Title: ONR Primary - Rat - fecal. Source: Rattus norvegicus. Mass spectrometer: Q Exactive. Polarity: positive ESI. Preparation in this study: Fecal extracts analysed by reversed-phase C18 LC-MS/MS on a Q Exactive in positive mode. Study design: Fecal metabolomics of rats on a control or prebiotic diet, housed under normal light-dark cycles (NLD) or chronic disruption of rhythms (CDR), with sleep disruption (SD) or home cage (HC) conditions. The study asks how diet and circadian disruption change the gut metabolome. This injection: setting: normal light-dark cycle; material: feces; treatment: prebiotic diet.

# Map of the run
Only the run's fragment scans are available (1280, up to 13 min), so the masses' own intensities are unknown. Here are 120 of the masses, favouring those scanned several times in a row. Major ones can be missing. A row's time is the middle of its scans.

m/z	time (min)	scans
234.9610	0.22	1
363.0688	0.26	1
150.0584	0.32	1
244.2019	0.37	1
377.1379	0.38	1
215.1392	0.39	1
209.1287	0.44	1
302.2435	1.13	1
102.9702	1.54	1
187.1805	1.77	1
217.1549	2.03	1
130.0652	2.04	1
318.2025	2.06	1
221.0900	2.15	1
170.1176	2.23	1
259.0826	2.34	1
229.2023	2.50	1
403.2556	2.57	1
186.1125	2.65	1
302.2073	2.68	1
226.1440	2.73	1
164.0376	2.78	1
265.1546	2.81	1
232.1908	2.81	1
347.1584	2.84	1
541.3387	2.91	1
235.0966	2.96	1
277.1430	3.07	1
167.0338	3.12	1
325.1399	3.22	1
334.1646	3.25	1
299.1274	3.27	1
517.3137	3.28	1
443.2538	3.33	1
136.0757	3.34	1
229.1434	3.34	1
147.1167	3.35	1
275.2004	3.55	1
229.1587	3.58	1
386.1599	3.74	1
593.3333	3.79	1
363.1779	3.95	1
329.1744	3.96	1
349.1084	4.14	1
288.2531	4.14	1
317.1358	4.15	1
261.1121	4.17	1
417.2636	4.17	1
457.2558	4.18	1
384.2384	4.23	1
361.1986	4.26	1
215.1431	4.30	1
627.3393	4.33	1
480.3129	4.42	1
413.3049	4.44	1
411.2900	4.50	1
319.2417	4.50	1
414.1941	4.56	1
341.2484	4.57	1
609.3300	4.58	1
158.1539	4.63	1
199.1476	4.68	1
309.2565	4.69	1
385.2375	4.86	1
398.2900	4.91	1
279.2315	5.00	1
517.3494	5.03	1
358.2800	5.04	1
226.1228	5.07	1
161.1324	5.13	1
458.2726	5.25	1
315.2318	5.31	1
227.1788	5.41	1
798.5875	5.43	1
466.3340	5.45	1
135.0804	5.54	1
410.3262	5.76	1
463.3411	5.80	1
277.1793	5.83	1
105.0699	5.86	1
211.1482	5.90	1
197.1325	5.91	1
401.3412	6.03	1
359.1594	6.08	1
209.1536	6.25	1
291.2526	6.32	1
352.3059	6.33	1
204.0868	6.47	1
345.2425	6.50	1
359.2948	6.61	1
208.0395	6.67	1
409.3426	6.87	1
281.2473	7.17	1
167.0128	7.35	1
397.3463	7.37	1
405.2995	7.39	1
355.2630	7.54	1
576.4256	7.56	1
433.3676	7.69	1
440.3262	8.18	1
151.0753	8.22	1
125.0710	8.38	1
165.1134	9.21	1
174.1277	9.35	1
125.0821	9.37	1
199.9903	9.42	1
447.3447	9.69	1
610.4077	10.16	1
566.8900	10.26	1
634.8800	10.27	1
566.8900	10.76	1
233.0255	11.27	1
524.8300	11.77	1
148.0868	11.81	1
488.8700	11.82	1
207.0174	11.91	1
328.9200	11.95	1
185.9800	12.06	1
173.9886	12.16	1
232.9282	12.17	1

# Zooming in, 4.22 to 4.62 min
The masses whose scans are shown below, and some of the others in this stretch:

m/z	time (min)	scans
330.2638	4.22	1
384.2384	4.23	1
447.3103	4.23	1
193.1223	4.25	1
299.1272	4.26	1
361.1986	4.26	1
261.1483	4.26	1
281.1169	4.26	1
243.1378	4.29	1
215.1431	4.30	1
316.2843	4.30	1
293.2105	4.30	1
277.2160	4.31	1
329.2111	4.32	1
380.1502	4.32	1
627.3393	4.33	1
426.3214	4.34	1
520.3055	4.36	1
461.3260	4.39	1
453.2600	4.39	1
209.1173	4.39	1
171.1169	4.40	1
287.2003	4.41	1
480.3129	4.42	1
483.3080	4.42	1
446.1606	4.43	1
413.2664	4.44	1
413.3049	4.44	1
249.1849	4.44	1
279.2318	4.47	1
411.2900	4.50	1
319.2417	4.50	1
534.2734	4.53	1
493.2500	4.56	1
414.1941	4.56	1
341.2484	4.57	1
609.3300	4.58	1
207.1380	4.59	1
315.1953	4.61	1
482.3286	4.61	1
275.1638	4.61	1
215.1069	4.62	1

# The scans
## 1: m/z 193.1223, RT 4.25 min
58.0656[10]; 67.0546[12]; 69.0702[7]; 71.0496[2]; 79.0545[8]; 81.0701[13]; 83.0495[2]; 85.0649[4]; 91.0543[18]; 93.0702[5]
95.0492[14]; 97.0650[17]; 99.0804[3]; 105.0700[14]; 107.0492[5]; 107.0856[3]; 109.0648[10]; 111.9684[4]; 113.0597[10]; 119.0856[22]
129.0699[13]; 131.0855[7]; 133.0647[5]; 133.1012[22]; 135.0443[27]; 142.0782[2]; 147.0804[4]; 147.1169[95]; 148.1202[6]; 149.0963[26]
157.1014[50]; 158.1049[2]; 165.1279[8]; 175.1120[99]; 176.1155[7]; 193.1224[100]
Ion formula C12H17O2+; adduct and structure open.
Assigned peaks: 67.0546 C5H7+; 69.0702 C5H9+; 79.0545 C6H7+; 81.0701 C6H9+; 91.0543 C7H7+; 93.0702 C7H9+; 95.0492 C6H7O+ loss of C6H10O; 97.0650 C6H9O+ loss of C6H8O; 105.0700 C8H9+ loss of C4H8O2; 107.0492 C7H7O+ loss of C5H10O; 109.0648 C7H9O+ loss of C5H8O; 113.0597 C6H9O2+ loss of C6H8; 119.0856 C9H11+ loss of C3H6O2; 129.0699 C10H9+; 131.0855 C10H11+ loss of C2H6O2; 133.0647 C9H9O+ loss of C3H8O; 133.1012 C10H13+ loss of C2H4O2; 135.0443 C8H7O2+ loss of C4H10; 147.0804 C10H11O+ loss of C2H6O; 147.1169 C11H15+ loss of CH2O2; 149.0963 C10H13O+ loss of C2H4O; 157.1014 C12H13+ loss of 2 H2O; 165.1279 C11H17O+ loss of CO; 175.1120 C12H15O+ loss of H2O; 193.1224 C12H17O2+ precursor

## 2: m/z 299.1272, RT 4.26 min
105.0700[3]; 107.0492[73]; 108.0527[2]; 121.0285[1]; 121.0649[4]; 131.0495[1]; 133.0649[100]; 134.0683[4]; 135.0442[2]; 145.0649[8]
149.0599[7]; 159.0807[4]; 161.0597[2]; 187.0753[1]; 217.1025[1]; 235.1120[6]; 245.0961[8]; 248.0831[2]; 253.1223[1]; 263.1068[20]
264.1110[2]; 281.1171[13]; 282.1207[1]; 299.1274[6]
Level 2: Enterolactone | C18H18O4 | [M+H]+ | O=C1OCC(Cc2cccc(O)c2)C1Cc1cccc(O)c1.
Assigned peaks: 105.0700 C8H9+; 107.0492 C7H7O+; 121.0285 C7H5O2+; 121.0649 C8H9O+; 131.0495 C9H7O+; 133.0649 C9H9O+; 135.0442 C8H7O2+; 145.0649 C10H9O+; 149.0599 C9H9O2+; 159.0807 C11H11O+; 161.0597 C10H9O2+; 187.0753 C12H11O2+; 217.1025 C17H13+; 235.1120 C17H15O+ loss of CH2O2 + H2O; 245.0961 C18H13O+ loss of 3 H2O; 253.1223 C17H17O2+ loss of CH2O2; 263.1068 C18H15O2+ loss of 2 H2O; 281.1171 C18H17O3+ loss of H2O; 299.1274 C18H19O4+ precursor

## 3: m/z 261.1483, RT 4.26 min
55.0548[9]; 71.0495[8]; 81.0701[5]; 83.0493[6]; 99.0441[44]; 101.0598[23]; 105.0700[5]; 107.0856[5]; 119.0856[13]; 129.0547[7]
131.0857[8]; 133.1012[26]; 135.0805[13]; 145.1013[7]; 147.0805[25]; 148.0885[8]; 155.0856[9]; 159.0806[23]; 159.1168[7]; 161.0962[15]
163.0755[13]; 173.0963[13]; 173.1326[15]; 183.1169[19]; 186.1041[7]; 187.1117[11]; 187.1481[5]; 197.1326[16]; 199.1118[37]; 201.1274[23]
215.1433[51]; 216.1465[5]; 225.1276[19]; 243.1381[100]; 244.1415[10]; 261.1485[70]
Ion formula C16H21O3+; adduct and structure open.
Assigned peaks: 55.0548 C4H7+; 71.0495 C4H7O+; 81.0701 C6H9+; 83.0493 C5H7O+; 99.0441 C5H7O2+; 101.0598 C5H9O2+; 105.0700 C8H9+; 107.0856 C8H11+; 119.0856 C9H11+; 129.0547 C6H9O3+; 131.0857 C10H11+; 133.1012 C10H13+; 135.0805 C9H11O+; 145.1013 C11H13+; 147.0805 C10H11O+; 155.0856 C12H11+; 159.0806 C11H11O+; 159.1168 C12H15+; 161.0962 C11H13O+; 163.0755 C10H11O2+ loss of C6H10O; 173.0963 C12H13O+ loss of C4H8O2; 173.1326 C13H17+ loss of C3H4O3; 183.1169 C14H15+ loss of C2H6O3; 187.1117 C13H15O+ loss of C3H6O2; 187.1481 C14H19+ loss of C2H2O3; 197.1326 C15H17+ loss of CH2O2 + H2O; 199.1118 C14H15O+ loss of C2H6O2; 201.1274 C14H17O+ loss of C2H4O2; 215.1433 C15H19O+ loss of CH2O2; 225.1276 C16H17O+ loss of 2 H2O; 243.1381 C16H19O2+ loss of H2O; 261.1485 C16H21O3+ precursor

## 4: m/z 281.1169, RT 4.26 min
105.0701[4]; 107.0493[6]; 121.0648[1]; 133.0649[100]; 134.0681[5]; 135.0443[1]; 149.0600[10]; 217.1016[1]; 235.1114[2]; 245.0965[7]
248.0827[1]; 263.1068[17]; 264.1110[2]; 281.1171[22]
Appears at about the same time as scan 2, and the two masses fit one molecule, C18H18O4, as [M+H]+ there and [M+H-H2O]+ here. That would make the ion C18H17O3+.
Assigned peaks: 107.0493 C7H7O+; 133.0649 C9H9O+; 149.0600 C9H9O2+; 245.0965 C18H13O+ loss of 2 H2O; 263.1068 C18H15O2+ loss of H2O; 281.1171 C18H17O3+ precursor

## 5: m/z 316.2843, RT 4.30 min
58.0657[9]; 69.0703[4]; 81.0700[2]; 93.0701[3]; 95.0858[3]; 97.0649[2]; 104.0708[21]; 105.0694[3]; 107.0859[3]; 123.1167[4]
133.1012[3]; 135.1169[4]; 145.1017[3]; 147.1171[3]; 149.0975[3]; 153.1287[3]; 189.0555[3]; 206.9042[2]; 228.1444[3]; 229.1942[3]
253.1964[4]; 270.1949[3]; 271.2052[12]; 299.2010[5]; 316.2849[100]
Ion formula C18H38NO3+; adduct and structure open. This scan alone may not settle the call.
Assigned peaks: 58.0657 C3H8N+; 69.0703 C5H9+; 81.0700 C6H9+; 93.0701 C7H9+; 95.0858 C7H11+; 97.0649 C6H9O+; 104.0708 C4H10NO2+; 105.0694 C8H9+; 107.0859 C8H11+; 123.1167 C9H15+; 133.1012 C10H13+; 135.1169 C10H15+; 145.1017 C11H13+; 147.1171 C11H15+; 316.2849 C18H38NO3+ precursor

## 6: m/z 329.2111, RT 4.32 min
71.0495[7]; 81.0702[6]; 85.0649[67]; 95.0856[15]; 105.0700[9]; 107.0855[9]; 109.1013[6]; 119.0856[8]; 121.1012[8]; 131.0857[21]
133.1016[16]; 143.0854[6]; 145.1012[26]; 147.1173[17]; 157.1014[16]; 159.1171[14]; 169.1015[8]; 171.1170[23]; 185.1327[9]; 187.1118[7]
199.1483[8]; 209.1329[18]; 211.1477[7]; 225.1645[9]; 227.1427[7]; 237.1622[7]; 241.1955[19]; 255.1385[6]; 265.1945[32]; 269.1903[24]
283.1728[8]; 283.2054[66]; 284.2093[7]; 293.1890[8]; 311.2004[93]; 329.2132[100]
Ion formula C21H29O3+; adduct and structure open.
Assigned peaks: 71.0495 C4H7O+; 81.0702 C6H9+; 85.0649 C5H9O+; 95.0856 C7H11+; 105.0700 C8H9+; 107.0855 C8H11+; 109.1013 C8H13+; 119.0856 C9H11+; 121.1012 C9H13+; 131.0857 C10H11+; 133.1016 C10H13+; 143.0854 C11H11+; 145.1012 C11H13+; 147.1173 C11H15+; 157.1014 C12H13+; 159.1171 C12H15+; 169.1015 C13H13+; 171.1170 C13H15+; 185.1327 C14H17+; 187.1118 C13H15O+; 199.1483 C15H19+; 209.1329 C16H17+; 211.1477 C16H19+; 225.1645 C17H21+; 227.1427 C16H19O+; 241.1955 C18H25+ loss of C3H4O3; 255.1385 C17H19O2+ loss of C4H10O; 265.1945 C20H25+ loss of CH2O2 + H2O; 269.1903 C19H25O+ loss of C2H4O2; 283.2054 C20H27O+ loss of CH2O2; 311.2004 C21H27O2+ loss of H2O; 329.2132 C21H29O3+ precursor

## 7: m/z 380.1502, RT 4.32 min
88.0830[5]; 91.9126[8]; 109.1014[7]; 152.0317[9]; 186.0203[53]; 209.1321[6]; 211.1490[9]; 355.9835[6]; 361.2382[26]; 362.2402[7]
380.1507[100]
Likely formula C17H27NO5S ([M+Na]+, ion C17H27NNaO5S+). Another ion of the same compound would help confirm this.
Assigned peaks: 109.1014 C8H13+; 152.0317 C5H7NNaO3+; 186.0203 C5H9NNaO3S+; 209.1321 C16H17+; 380.1507 C17H27NNaO5S+ precursor

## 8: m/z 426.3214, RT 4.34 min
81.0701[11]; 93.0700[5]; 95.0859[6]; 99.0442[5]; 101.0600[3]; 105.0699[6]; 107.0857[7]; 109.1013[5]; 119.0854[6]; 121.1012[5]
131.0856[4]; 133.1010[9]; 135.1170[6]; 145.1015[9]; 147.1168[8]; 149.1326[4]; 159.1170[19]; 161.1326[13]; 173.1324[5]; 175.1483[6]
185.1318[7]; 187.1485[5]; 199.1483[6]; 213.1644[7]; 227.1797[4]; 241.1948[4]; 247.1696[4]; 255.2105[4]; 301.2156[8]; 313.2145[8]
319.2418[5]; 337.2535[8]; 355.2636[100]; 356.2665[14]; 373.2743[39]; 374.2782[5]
Likely Muricholic acid, CC(CCC(=O)O)C1CCC2C3C(O)C(O)C4CC(O)CCC4(C)C3CCC12C (C24H40O5, [M+NH4]+). Likely class: Steroids and steroid derivatives.
Ranked candidates for C24H40O5 [M+NH4]+: Muricholic acid, CC(CCC(=O)O)C1CCC2C3C(O)C(O)C4CC(O)CCC4(C)C3CCC12C (73%); CC(CCC(=O)O)C1CCC2C3C(O)CC4CC(O)CCC4(C)C3C(O)CC12C (5%); other (22%)
Assigned peaks: 81.0701 C6H9+; 93.0700 C7H9+; 95.0859 C7H11+; 99.0442 C5H7O2+; 105.0699 C8H9+; 107.0857 C8H11+; 109.1013 C8H13+; 119.0854 C9H11+; 121.1012 C9H13+; 133.1010 C10H13+; 135.1170 C10H15+; 145.1015 C11H13+; 147.1168 C11H15+; 149.1326 C11H17+; 159.1170 C12H15+; 161.1326 C12H17+; 173.1324 C13H17+; 175.1483 C13H19+; 185.1318 C14H17+; 187.1485 C14H19+; 199.1483 C15H19+; 213.1644 C16H21+; 337.2535 C24H33O+; 355.2636 C24H35O2+; 373.2743 C24H37O3+ loss of 2 H2O + NH3

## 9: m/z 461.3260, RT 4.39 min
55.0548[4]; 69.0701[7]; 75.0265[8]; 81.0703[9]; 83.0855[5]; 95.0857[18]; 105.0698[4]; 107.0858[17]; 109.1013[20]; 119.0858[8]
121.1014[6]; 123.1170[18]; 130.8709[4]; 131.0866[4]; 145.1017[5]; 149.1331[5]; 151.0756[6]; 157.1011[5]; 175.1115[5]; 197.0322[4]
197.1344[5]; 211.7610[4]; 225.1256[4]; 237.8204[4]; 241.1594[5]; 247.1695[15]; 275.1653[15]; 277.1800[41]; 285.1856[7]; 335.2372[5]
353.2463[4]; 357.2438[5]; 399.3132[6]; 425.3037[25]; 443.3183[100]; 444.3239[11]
Ion formula C28H45O5+; adduct and structure open.
Assigned peaks: 55.0548 C4H7+; 69.0701 C5H9+; 81.0703 C6H9+; 83.0855 C6H11+; 95.0857 C7H11+; 105.0698 C8H9+; 107.0858 C8H11+; 109.1013 C8H13+; 119.0858 C9H11+; 121.1014 C9H13+; 123.1170 C9H15+; 131.0866 C10H11+; 145.1017 C11H13+; 149.1331 C11H17+; 151.0756 C9H11O2+; 157.1011 C12H13+; 175.1115 C12H15O+; 241.1594 C17H21O+; 247.1695 C16H23O2+; 275.1653 C17H23O3+; 277.1800 C17H25O3+; 285.1856 C19H25O2+; 357.2438 C23H33O3+; 425.3037 C28H41O3+ loss of 2 H2O

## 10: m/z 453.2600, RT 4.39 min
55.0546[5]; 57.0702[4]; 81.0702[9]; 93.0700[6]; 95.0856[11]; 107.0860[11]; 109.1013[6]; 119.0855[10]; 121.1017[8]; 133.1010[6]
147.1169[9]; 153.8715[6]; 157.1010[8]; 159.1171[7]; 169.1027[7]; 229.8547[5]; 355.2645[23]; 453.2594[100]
Comes out with scan 8, and together they fit one molecule, C24H40O5, as [M+NH4]+ there and [M+2Na-H]+ here. Going by this scan only: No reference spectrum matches. Formula: undetermined. By mass alone: 159.1171 C12H15+, 157.1010 C12H13+, 147.1169 C11H15+, 133.1010 C10H13+, 121.1017 C9H13+, 119.0855 C9H11+, 109.1013 C8H13+, 107.0860 C8H11+, 95.0856 C7H11+, 93.0700 C7H9+, 81.0702 C6H9+, 57.0702 C4H9+, 55.0546 C4H7+.

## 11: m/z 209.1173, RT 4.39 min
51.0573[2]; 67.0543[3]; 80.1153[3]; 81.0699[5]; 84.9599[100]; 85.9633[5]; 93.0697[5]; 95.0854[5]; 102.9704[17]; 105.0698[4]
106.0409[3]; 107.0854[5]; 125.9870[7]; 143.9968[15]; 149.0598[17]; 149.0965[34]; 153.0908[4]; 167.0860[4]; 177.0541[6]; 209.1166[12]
Ion formula C12H17O3+; adduct and structure open. This scan alone may not settle the call. Much of the strong signal is not assigned to this ion.

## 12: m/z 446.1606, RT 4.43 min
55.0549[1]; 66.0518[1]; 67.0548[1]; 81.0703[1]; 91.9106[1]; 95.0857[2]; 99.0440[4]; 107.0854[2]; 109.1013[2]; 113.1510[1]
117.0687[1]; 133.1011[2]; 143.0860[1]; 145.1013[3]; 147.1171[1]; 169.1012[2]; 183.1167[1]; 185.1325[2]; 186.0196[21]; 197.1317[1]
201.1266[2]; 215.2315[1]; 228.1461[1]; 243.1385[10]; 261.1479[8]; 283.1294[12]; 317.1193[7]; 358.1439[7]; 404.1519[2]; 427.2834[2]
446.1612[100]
Best ion formula, uncertain: C21H29NNaO6S+. Likely class: Carboxylic acids and derivatives.
Assigned peaks: 55.0549 C4H7+; 67.0548 C5H7+; 81.0703 C6H9+; 95.0857 C7H11+; 99.0440 C5H7O2+; 107.0854 C8H11+; 109.1013 C8H13+; 133.1011 C10H13+; 143.0860 C11H11+; 145.1013 C11H13+; 147.1171 C11H15+; 169.1012 C13H13+; 183.1167 C14H15+; 185.1325 C14H17+; 197.1317 C15H17+; 261.1479 C16H21O3+; 317.1193 C16H22NaO3S+; 358.1439 C18H25NNaO3S+ loss of C3H4O3; 404.1519 C19H27NNaO5S+ loss of C2H2O; 446.1612 C21H29NNaO6S+ precursor

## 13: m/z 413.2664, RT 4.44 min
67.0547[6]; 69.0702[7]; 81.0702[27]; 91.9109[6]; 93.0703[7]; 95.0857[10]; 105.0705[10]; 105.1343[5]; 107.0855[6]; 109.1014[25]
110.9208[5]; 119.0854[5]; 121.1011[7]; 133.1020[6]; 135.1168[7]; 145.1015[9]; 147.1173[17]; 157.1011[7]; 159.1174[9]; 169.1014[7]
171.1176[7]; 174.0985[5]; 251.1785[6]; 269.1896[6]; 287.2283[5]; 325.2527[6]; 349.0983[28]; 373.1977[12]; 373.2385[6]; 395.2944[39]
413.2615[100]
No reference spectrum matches. Formula: undetermined. By mass alone: 171.1176 C13H15+, 169.1014 C13H13+, 159.1174 C12H15+, 157.1011 C12H13+, 147.1173 C11H15+, 145.1015 C11H13+, 135.1168 C10H15+, 133.1020 C10H13+, 121.1011 C9H13+, 119.0854 C9H11+, 109.1014 C8H13+, 107.0855 C8H11+, 105.0705 C8H9+, 95.0857 C7H11+, 93.0703 C7H9+, 81.0702 C6H9+, 69.0702 C5H9+, 67.0547 C5H7+.

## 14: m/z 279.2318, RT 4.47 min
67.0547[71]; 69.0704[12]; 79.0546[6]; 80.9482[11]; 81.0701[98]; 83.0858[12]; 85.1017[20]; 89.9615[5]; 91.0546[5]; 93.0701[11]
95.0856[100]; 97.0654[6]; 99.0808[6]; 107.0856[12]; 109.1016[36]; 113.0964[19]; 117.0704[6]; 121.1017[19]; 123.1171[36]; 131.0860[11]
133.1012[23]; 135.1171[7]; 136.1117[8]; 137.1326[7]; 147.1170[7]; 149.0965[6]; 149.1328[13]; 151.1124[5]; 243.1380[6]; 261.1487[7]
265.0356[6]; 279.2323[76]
Ion formula C18H31O2+; adduct and structure open. Likely class: Fatty Acyls.
Assigned peaks: 67.0547 C5H7+; 69.0704 C5H9+; 79.0546 C6H7+; 81.0701 C6H9+; 83.0858 C6H11+; 85.1017 C6H13+; 91.0546 C7H7+; 93.0701 C7H9+; 95.0856 C7H11+; 97.0654 C6H9O+; 99.0808 C6H11O+; 107.0856 C8H11+; 109.1016 C8H13+; 113.0964 C7H13O+; 117.0704 C9H9+; 121.1017 C9H13+; 123.1171 C9H15+; 131.0860 C10H11+; 133.1012 C10H13+; 135.1171 C10H15+; 137.1326 C10H17+; 147.1170 C11H15+; 149.0965 C10H13O+; 149.1328 C11H17+; 151.1124 C10H15O+; 279.2323 C18H31O2+ precursor

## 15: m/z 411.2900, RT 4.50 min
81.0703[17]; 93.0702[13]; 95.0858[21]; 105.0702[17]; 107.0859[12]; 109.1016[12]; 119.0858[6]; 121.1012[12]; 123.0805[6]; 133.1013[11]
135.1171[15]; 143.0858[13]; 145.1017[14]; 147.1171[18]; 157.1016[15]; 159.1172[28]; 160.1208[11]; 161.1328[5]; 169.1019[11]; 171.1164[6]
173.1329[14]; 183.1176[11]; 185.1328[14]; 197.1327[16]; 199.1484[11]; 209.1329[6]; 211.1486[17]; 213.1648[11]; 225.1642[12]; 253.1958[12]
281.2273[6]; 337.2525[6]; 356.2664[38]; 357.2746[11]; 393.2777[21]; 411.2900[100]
Ion formula C27H39O3+; adduct and structure open.
Assigned peaks: 81.0703 C6H9+; 93.0702 C7H9+; 95.0858 C7H11+; 105.0702 C8H9+; 107.0859 C8H11+; 109.1016 C8H13+; 119.0858 C9H11+; 121.1012 C9H13+; 123.0805 C8H11O+; 133.1013 C10H13+; 135.1171 C10H15+; 143.0858 C11H11+; 145.1017 C11H13+; 147.1171 C11H15+; 157.1016 C12H13+; 159.1172 C12H15+; 161.1328 C12H17+; 169.1019 C13H13+; 171.1164 C13H15+; 173.1329 C13H17+; 183.1176 C14H15+; 185.1328 C14H17+; 197.1327 C15H17+; 199.1484 C15H19+; 209.1329 C16H17+; 211.1486 C16H19+; 213.1648 C16H21+; 225.1642 C17H21+; 253.1958 C19H25+; 281.2273 C21H29+; 337.2525 C24H33O+ loss of C3H6O2; 393.2777 C27H37O2+ loss of H2O; 411.2900 C27H39O3+ precursor

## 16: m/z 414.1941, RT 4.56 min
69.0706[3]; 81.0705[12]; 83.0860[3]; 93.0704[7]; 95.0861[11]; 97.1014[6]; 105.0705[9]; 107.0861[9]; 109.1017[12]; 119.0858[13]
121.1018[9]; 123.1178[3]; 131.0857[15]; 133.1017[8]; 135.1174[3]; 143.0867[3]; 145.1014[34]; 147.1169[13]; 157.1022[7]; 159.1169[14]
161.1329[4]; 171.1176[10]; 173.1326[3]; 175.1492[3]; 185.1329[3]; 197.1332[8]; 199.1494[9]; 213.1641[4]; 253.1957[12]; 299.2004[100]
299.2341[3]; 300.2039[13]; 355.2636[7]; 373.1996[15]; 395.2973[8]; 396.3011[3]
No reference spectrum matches. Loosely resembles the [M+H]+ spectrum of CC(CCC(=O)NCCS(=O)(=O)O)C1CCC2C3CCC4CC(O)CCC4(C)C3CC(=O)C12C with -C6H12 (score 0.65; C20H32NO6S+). Tentative formulas, best first: C23H29ClN3O2+ 0.15. By mass alone: 171.1176 C13H15+, 159.1169 C12H15+, 147.1169 C11H15+, 145.1014 C11H13+, 133.1017 C10H13+, 131.0857 C10H11+, 121.1018 C9H13+, 119.0858 C9H11+, 109.1017 C8H13+, 107.0861 C8H11+, 105.0705 C8H9+, 97.1014 C7H13+, 95.0861 C7H11+, 93.0704 C7H9+, 81.0705 C6H9+.

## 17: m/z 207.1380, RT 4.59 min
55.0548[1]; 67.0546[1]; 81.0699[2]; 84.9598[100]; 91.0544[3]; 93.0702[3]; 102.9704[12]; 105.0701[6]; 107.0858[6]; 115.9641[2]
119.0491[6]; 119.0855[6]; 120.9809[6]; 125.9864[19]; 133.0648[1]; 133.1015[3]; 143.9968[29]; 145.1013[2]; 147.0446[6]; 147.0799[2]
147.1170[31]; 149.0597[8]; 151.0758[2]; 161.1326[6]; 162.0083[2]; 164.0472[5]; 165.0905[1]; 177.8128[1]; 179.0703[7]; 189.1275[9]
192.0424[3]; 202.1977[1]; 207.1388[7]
Likely formula C13H18O2 ([M+H]+, ion C13H19O2+). Much of the strong signal is not assigned to this ion.

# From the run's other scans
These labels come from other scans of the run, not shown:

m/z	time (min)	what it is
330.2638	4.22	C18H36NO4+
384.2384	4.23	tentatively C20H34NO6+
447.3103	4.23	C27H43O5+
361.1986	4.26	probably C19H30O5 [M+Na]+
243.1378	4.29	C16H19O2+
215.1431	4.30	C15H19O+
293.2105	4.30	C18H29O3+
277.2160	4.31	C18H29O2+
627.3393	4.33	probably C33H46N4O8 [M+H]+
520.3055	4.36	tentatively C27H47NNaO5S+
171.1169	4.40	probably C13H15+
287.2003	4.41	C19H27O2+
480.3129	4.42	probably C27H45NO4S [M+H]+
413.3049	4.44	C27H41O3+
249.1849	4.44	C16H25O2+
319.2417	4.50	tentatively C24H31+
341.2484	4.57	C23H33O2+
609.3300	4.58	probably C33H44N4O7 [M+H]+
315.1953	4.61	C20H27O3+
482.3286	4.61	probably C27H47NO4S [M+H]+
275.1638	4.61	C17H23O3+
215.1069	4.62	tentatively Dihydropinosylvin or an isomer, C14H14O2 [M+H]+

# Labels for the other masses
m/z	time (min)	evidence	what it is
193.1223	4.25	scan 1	C12H17O2+
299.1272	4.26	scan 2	putatively Enterolactone, C18H18O4 [M+H]+
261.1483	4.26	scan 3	C16H21O3+
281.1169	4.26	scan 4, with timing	probably [M+H-H2O]+ of the molecule that gives 299.1272 (putatively Enterolactone)
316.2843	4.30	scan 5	probably C18H38NO3+
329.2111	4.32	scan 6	C21H29O3+
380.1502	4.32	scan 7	probably C17H27NO5S [M+Na]+
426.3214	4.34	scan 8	likely Muricholic acid, C24H40O5 [M+NH4]+
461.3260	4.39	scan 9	C28H45O5+
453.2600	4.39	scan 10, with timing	probably [M+2Na-H]+ of the molecule that gives 426.3214 (likely Muricholic acid)
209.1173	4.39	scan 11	probably C12H17O3+ (the spectrum may be mixed)
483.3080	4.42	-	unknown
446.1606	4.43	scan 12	tentatively C21H29NNaO6S+
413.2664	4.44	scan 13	unknown
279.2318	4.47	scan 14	C18H31O2+
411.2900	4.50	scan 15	C27H39O3+
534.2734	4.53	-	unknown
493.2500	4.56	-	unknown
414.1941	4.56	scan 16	unknown
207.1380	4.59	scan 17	probably C13H18O2 [M+H]+ (the spectrum may be mixed)

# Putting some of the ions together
- At 4.26 min, 2 masses probably come from one molecule, putatively Enterolactone (C18H18O4): 299.1272 [M+H]+ and 281.1169 [M+H-H2O]+.
- At 4.34 min, 2 masses probably come from one molecule, likely Muricholic acid (C24H40O5): 426.3214 [M+NH4]+ and 453.2600 [M+2Na-H]+.